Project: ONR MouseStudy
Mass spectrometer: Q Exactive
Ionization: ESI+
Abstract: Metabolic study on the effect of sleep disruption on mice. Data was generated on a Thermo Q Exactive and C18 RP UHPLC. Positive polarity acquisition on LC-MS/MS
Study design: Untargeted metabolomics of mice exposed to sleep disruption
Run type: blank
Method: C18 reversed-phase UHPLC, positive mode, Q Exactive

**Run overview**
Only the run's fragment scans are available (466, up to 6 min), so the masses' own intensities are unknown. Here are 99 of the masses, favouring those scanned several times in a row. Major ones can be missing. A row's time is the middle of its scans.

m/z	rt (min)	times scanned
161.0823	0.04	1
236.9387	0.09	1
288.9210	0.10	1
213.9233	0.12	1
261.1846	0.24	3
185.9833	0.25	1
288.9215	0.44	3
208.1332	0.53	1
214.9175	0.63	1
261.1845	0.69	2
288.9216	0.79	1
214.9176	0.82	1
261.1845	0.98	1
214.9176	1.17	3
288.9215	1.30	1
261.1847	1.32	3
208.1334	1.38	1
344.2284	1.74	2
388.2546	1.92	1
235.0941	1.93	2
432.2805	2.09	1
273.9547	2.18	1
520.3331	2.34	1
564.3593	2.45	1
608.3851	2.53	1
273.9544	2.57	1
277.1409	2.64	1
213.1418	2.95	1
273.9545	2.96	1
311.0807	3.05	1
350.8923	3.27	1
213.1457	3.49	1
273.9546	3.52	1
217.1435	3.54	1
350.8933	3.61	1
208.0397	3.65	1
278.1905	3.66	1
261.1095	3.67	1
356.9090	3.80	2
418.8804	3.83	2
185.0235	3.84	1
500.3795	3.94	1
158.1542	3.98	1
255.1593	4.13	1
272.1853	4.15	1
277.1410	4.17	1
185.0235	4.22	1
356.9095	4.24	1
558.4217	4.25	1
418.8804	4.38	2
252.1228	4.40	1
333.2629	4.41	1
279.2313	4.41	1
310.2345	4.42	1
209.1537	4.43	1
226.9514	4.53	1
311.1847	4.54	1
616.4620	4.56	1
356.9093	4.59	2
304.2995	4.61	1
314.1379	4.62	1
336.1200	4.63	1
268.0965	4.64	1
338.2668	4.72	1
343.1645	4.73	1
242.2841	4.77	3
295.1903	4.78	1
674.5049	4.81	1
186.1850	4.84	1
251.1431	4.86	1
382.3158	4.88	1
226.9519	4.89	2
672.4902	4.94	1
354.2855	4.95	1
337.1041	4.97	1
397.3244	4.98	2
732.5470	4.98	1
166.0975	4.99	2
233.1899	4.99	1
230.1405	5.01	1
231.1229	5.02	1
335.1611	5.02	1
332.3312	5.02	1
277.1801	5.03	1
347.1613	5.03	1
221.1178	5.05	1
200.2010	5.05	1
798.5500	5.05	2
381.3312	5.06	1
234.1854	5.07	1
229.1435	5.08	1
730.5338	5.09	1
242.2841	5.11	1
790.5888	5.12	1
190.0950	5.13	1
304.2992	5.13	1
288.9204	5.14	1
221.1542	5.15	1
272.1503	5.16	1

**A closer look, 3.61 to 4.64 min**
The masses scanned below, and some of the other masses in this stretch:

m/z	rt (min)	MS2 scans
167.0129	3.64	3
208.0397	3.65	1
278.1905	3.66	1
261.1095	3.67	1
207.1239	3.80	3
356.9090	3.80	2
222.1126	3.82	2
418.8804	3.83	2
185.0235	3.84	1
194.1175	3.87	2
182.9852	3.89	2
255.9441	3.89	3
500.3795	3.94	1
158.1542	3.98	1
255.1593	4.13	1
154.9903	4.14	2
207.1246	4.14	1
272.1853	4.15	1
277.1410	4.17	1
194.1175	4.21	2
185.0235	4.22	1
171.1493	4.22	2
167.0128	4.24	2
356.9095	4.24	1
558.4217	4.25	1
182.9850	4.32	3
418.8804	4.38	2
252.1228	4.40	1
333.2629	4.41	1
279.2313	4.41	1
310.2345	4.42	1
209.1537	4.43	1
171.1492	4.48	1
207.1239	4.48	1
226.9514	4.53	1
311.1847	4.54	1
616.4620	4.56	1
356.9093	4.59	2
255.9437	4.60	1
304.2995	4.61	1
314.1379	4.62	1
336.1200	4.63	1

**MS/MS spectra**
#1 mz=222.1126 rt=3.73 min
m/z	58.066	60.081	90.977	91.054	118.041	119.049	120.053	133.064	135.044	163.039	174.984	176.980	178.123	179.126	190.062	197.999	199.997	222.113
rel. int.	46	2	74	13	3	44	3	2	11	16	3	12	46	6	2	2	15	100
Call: The ion is C12H16NO3+.
Candidates for C12H16NO3 [M]+, with the chance of each:
  C[N+](C)(C)CC(=O)c1ccc(C(=O)O)cc1 (in silico): 0.09
  C[N+](C)(C)C(C(=O)O)C(=O)c1ccccc1 (in silico): 0.07
  other: 0.84
Peaks:
  m/z 58.066 C3H8N+
  m/z 91.054 C7H7+
  m/z 119.049 C8H7O+
  m/z 135.044 C8H7O2+ (C4H9NO lost)
  m/z 163.039 C9H7O3+ (C3H9N lost)
  m/z 178.123 C11H16NO+ (CO2 lost)
  m/z 222.113 C12H16NO3+ (precursor)

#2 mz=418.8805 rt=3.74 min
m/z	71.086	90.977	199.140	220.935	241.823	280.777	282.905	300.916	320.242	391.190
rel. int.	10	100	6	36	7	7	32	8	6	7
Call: Likely inorganic or metal-containing ion.

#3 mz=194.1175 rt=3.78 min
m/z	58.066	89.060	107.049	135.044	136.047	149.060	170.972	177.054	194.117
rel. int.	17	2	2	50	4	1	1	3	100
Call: [M]+ of C11H16NO2; best candidate, uncertain: (4-carboxyphenyl)methyl-trimethylazanium, C[N+](C)(C)Cc1ccc(C(=O)O)cc1.
Candidates for C11H16NO2 [M]+, with the chance of each:
  (4-carboxyphenyl)methyl-trimethylazanium, C[N+](C)(C)Cc1ccc(C(=O)O)cc1: 0.56
  (3-carboxyphenyl)methyl-trimethylazanium, C[N+](C)(C)Cc1cccc(C(=O)O)c1: 0.06
  other: 0.38
Peaks:
  m/z 58.066 C3H8N+
  m/z 135.044 C8H7O2+ (C3H9N lost)
  m/z 194.117 C11H16NO2+ (precursor)

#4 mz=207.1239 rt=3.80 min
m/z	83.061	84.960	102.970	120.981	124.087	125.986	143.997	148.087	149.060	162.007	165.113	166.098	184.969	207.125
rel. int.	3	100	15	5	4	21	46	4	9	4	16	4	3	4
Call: Best ion formula, uncertain: C10H15N4O+. The call may need more than this one scan. Some main peaks are unassigned, so the spectrum may be mixed.

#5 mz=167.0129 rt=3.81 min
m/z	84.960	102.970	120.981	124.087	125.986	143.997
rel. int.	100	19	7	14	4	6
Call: Likely inorganic or metal-containing ion.

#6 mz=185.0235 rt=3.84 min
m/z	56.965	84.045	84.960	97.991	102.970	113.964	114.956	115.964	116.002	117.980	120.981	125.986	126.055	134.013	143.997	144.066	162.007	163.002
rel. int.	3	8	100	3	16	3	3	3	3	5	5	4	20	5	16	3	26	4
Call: Reads as calcium adduct ion (CaC5H9N2O3+).

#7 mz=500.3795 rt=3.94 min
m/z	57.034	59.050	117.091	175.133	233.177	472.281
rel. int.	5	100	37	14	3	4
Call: Likely PPG (8), CC(O)COC(C)COC(C)COC(C)COC(C)COC(C)COC(C)COC(C)CO (C24H50O9, [M+NH4]+).
Candidates for C24H50O9 [M+NH4]+, with the chance of each:
  PPG (8), CC(O)COC(C)COC(C)COC(C)COC(C)COC(C)COC(C)COC(C)CO: 0.72
  CC(O)COC(C)COC(C)COC(C)COCC(C)OCC(C)OCC(C)OCC(C)O: 0.06
  other: 0.22
Peaks:
  m/z 57.034 C3H5O+
  m/z 59.050 C3H7O+
  m/z 117.091 C6H13O2+
  m/z 175.133 C9H19O3+

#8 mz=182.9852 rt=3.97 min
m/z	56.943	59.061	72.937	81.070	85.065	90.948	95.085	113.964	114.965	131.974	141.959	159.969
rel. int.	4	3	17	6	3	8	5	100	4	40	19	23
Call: Likely inorganic or metal-containing ion.

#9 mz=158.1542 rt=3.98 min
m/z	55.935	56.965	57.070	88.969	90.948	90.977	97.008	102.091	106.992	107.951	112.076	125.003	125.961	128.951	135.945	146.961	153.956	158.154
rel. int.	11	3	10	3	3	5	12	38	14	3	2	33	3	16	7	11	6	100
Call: Ion C9H20NO+, likely [M+H]+ of C9H19NO; structure open.

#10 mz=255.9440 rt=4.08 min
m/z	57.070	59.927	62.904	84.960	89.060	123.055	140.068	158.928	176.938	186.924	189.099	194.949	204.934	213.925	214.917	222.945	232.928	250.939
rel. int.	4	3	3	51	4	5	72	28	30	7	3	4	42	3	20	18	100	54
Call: Likely inorganic or metal-containing ion.

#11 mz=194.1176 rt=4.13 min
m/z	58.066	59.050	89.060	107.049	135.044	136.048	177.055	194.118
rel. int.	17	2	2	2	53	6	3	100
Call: [M]+ of C11H16NO2; best candidate, uncertain: (4-carboxyphenyl)methyl-trimethylazanium, C[N+](C)(C)Cc1ccc(C(=O)O)cc1.
Candidates for C11H16NO2 [M]+, with the chance of each:
  (4-carboxyphenyl)methyl-trimethylazanium, C[N+](C)(C)Cc1ccc(C(=O)O)cc1: 0.57
  (3-carboxyphenyl)methyl-trimethylazanium, C[N+](C)(C)Cc1cccc(C(=O)O)c1: 0.06
  other: 0.37
Peaks:
  m/z 58.066 C3H8N+
  m/z 107.049 C7H7O+ (C4H9NO lost)
  m/z 135.044 C8H7O2+ (C3H9N lost)
  m/z 194.118 C11H16NO2+ (precursor)

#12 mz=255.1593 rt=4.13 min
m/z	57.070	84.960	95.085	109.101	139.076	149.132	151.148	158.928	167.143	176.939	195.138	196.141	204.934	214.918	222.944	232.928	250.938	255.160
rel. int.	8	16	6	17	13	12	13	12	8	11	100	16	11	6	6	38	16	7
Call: Ion C14H23O4+, likely [M+H]+ of C14H22O4; structure open.
Peaks:
  m/z 57.070 C4H9+
  m/z 95.085 C7H11+
  m/z 109.101 C8H13+
  m/z 139.076 C8H11O2+
  m/z 149.132 C11H17+
  m/z 151.148 C11H19+
  m/z 167.143 C11H19O+ (C3H4O3 lost)
  m/z 195.138 C12H19O2+ (C2H4O2 lost)
  m/z 255.160 C14H23O4+ (precursor)

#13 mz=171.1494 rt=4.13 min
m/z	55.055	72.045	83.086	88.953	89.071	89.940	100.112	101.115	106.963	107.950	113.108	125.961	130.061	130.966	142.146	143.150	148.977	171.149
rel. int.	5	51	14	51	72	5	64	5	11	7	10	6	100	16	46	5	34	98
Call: Ion C9H19N2O+, likely [M+H]+ of C9H18N2O; structure open.
Peaks:
  m/z 55.055 C4H7+
  m/z 72.045 C3H6NO+ (C6H13N lost)
  m/z 83.086 C6H11+ (C3H8N2O lost)
  m/z 89.071 C3H9N2O+ (C6H10 lost)
  m/z 100.112 C6H14N+ (C3H5NO lost)
  m/z 113.108 C6H13N2+ (C3H6O lost)
  m/z 171.149 C9H19N2O+ (precursor)

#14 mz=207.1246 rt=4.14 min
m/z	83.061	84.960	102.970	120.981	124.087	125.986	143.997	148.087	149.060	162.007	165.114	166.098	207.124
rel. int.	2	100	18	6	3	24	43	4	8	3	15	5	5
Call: Best ion formula, uncertain: C10H15N4O+. The call may need more than this one scan. Some main peaks are unassigned, so the spectrum may be mixed.

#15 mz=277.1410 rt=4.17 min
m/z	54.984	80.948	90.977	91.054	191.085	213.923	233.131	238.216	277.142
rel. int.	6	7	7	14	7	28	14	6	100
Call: Comes out with scan 12, and together they fit one molecule, C14H22O4, as [M+H]+ there and [M+Na]+ here. The ion is then C14H22NaO4+.

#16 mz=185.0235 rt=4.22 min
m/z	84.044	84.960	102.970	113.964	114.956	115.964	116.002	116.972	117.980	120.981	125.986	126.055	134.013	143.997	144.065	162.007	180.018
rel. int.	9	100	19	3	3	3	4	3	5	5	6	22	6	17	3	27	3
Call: Reads as calcium adduct ion (CaC5H9N2O3+).

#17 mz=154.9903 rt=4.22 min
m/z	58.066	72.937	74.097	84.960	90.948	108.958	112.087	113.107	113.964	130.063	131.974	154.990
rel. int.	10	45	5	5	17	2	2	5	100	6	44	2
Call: Likely inorganic or metal-containing ion.

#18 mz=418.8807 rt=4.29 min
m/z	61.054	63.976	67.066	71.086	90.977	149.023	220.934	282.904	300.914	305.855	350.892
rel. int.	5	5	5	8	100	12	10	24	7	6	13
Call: Likely inorganic or metal-containing ion.

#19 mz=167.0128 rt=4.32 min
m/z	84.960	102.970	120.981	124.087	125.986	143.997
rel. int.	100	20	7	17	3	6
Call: Likely inorganic or metal-containing ion.

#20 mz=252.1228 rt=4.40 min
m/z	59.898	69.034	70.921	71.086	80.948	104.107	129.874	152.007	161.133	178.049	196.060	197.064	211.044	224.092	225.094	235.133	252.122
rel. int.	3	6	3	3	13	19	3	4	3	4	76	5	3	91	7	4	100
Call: Likely CCOC(=O)c1cc(C(=O)OCC)c(C)nc1C (C13H17NO4, [M+H]+). Class: Pyridines and derivatives.
Candidates for C13H17NO4 [M+H]+, with the chance of each:
  CCOC(=O)c1cc(C(=O)OCC)c(C)nc1C: 0.71
  diethyl 2-ethylpyridine-3,5-dicarboxylate, CCOC(=O)c1cnc(CC)c(C(=O)OCC)c1: 0.08
  other: 0.21
Peaks:
  m/z 69.034 C4H5O+
  m/z 104.107 C5H14NO+
  m/z 196.060 C9H10NO4+ (C4H8 lost)
  m/z 224.092 C11H14NO4+ (C2H4 lost)
  m/z 252.122 C13H18NO4+ (precursor)

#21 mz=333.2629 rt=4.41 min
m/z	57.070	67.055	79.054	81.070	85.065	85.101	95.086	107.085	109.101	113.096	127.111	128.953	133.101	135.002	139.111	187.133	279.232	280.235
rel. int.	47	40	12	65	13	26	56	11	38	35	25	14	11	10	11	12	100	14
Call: Ion C18H37O5+, likely [M+H]+ of C18H36O5; structure open. Class: Fatty Acyls.
Candidates for C18H36O5 [M+H]+, with the chance of each:
  9,11,12-trihydroxyoctadecanoic acid, CCCCCCC(O)C(O)CC(O)CCCCCCCC(=O)O: 0.09
  10,11,12-trihydroxyoctadecanoic acid, CCCCCCC(O)C(O)C(O)CCCCCCCCC(=O)O: 0.06
  9,10,12-trihydroxyoctadecanoic acid, CCCCCCC(O)CC(O)C(O)CCCCCCCC(=O)O: 0.05
  other: 0.80
Peaks:
  m/z 57.070 C4H9+
  m/z 67.055 C5H7+
  m/z 79.054 C6H7+
  m/z 81.070 C6H9+
  m/z 85.065 C5H9O+
  m/z 85.101 C6H13+
  m/z 95.086 C7H11+
  m/z 107.085 C8H11+
  m/z 109.101 C8H13+
  m/z 113.096 C7H13O+
  m/z 127.111 C8H15O+
  m/z 133.101 C10H13+
  m/z 139.111 C9H15O+
  m/z 187.133 C10H19O3+
  m/z 279.232 C18H31O2+ (3 H2O lost)

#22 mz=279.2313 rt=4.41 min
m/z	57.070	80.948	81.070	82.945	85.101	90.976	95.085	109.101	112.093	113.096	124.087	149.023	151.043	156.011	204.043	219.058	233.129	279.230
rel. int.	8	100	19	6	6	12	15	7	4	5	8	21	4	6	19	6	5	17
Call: The ion is C18H31O2+. This scan alone may not settle the call. Some main peaks are unassigned, so the spectrum may be mixed.

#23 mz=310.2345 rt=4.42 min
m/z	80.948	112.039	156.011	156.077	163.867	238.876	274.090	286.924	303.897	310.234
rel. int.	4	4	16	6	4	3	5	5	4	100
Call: The ion is C16H33NNaO3+. This ion alone may not settle the call.

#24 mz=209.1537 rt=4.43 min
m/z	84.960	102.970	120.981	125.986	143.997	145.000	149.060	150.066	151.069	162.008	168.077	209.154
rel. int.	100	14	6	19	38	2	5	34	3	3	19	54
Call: Best ion formula, uncertain: C13H21O2+. This ion alone may not settle the call. Some main peaks are unassigned, so the spectrum may be mixed.

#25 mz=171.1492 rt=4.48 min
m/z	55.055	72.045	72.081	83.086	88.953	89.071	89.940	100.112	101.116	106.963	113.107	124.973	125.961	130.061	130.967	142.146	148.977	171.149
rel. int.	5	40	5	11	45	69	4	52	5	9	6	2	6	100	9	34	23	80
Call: Ion C9H19N2O+, likely [M+H]+ of C9H18N2O; structure open.
Candidates for C9H18N2O [M+H]+, with the chance of each:
  2-amino-N-cyclohexylpropanamide, CC(N)C(=O)NC1CCCCC1: 0.25
  1-Cyclohexyl-3-ethylurea, CCNC(=O)NC1CCCCC1: 0.12
  other: 0.63
Peaks:
  m/z 55.055 C4H7+
  m/z 72.045 C3H6NO+ (C6H13N lost)
  m/z 72.081 C4H10N+ (C5H9NO lost)
  m/z 83.086 C6H11+ (C3H8N2O lost)
  m/z 89.071 C3H9N2O+ (C6H10 lost)
  m/z 100.112 C6H14N+ (C3H5NO lost)
  m/z 113.107 C6H13N2+ (C3H6O lost)
  m/z 171.149 C9H19N2O+ (precursor)

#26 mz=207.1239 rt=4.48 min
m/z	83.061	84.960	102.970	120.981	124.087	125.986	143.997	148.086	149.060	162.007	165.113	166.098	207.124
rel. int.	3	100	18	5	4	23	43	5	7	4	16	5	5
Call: Best ion formula, uncertain: C10H15N4O+. The call may need more than this one scan. Some main peaks are unassigned, so the spectrum may be mixed.

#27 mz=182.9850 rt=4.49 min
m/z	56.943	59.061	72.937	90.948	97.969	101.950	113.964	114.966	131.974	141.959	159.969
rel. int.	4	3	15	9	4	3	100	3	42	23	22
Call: Likely inorganic or metal-containing ion.

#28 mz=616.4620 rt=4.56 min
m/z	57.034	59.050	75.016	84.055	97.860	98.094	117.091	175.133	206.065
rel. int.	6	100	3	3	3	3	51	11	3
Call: Likely PPG (10), CC(O)COC(C)COC(C)COC(C)COC(C)COC(C)COC(C)COC(C)COC(C)COC(C)CO (C30H62O11, [M+NH4]+). Class: Organooxygen compounds.
Candidates for C30H62O11 [M+NH4]+, with the chance of each:
  PPG (10), CC(O)COC(C)COC(C)COC(C)COC(C)COC(C)COC(C)COC(C)COC(C)COC(C)CO: 0.81
  CC(O)COC(C)COC(C)COC(C)COC(C)COCC(C)OCC(C)OCC(C)OCC(C)OCC(C)O: 0.06
  other: 0.13
Peaks:
  m/z 57.034 C3H5O+
  m/z 59.050 C3H7O+
  m/z 117.091 C6H13O2+
  m/z 175.133 C9H19O3+

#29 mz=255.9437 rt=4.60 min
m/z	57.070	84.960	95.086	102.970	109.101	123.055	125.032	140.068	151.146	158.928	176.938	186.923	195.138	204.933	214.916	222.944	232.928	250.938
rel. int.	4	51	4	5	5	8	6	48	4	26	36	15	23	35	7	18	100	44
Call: Likely inorganic or metal-containing ion.

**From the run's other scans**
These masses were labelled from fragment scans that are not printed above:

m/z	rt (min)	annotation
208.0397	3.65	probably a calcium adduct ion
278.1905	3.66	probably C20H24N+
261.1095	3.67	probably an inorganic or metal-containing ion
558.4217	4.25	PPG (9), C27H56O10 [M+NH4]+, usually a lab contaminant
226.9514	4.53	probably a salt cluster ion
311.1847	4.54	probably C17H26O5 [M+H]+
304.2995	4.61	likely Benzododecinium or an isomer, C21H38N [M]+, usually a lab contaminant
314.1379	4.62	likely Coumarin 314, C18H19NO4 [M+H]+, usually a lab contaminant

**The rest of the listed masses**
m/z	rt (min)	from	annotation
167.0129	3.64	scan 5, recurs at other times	probably an inorganic or metal-containing ion (perhaps background, or a peak's tail)
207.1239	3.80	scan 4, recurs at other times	tentatively C10H15N4O+ (the spectrum may be mixed) (perhaps background, or a peak's tail)
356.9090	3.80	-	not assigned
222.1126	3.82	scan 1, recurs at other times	C12H16NO3+ (perhaps background, or a peak's tail)
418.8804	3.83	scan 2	probably an inorganic or metal-containing ion
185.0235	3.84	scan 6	probably a calcium adduct ion
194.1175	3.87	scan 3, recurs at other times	tentatively (4-carboxyphenyl)methyl-trimethylazanium, C11H16NO2 [M]+, usually a lab contaminant (perhaps background, or a peak's tail)
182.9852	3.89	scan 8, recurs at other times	probably an inorganic or metal-containing ion (perhaps background, or a peak's tail)
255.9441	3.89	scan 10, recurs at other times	probably an inorganic or metal-containing ion (perhaps background, or a peak's tail)
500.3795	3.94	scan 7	likely PPG (8), C24H50O9 [M+NH4]+, usually a lab contaminant
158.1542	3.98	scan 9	probably C9H19NO [M+H]+
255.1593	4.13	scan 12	probably C14H22O4 [M+H]+
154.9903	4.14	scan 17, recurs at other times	probably an inorganic or metal-containing ion (perhaps background, or a peak's tail)
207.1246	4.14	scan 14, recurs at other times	tentatively C10H15N4O+ (the spectrum may be mixed) (perhaps background, or a peak's tail)
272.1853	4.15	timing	probably [M+NH4]+ of the molecule that gives 255.1593 (C14H22O4)
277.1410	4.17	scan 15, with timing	probably [M+Na]+ of the molecule that gives 255.1593 (C14H22O4)
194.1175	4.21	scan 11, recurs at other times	tentatively (4-carboxyphenyl)methyl-trimethylazanium, C11H16NO2 [M]+, usually a lab contaminant (perhaps background, or a peak's tail)
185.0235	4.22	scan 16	probably a calcium adduct ion
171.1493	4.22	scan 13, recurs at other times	probably C9H18N2O [M+H]+ (perhaps background, or a peak's tail)
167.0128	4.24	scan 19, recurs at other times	probably an inorganic or metal-containing ion (perhaps background, or a peak's tail)
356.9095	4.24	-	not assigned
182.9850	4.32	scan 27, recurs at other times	probably an inorganic or metal-containing ion (perhaps background, or a peak's tail)
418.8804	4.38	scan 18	probably an inorganic or metal-containing ion
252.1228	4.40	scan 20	likely CCOC(=O)c1cc(C(=O)OCC)c(C)nc1C, C13H17NO4 [M+H]+
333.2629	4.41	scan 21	probably C18H36O5 [M+H]+
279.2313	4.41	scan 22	probably C18H31O2+ (the spectrum may be mixed)
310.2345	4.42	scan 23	probably C16H33NNaO3+
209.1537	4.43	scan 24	tentatively C13H21O2+ (the spectrum may be mixed)
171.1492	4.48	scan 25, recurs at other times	probably C9H18N2O [M+H]+ (perhaps background, or a peak's tail)
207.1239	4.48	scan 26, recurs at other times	tentatively C10H15N4O+ (the spectrum may be mixed) (perhaps background, or a peak's tail)
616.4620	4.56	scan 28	likely PPG (10), C30H62O11 [M+NH4]+, usually a lab contaminant
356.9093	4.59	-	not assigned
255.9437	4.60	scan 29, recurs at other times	probably an inorganic or metal-containing ion (perhaps background, or a peak's tail)
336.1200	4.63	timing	probably [M+Na]+ of the molecule that gives 314.1379 (likely Coumarin 314), usually a lab contaminant

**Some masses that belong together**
- At 4.13 min, 3 masses probably come from one molecule, C14H22O4: 255.1593 [M+H]+, 277.1410 [M+Na]+ and 272.1853 [M+NH4]+.
- At 4.62 min, 2 masses probably come from one molecule, likely Coumarin 314 (C18H19NO4), usually a lab contaminant: 314.1379 [M+H]+ and 336.1200 [M+Na]+.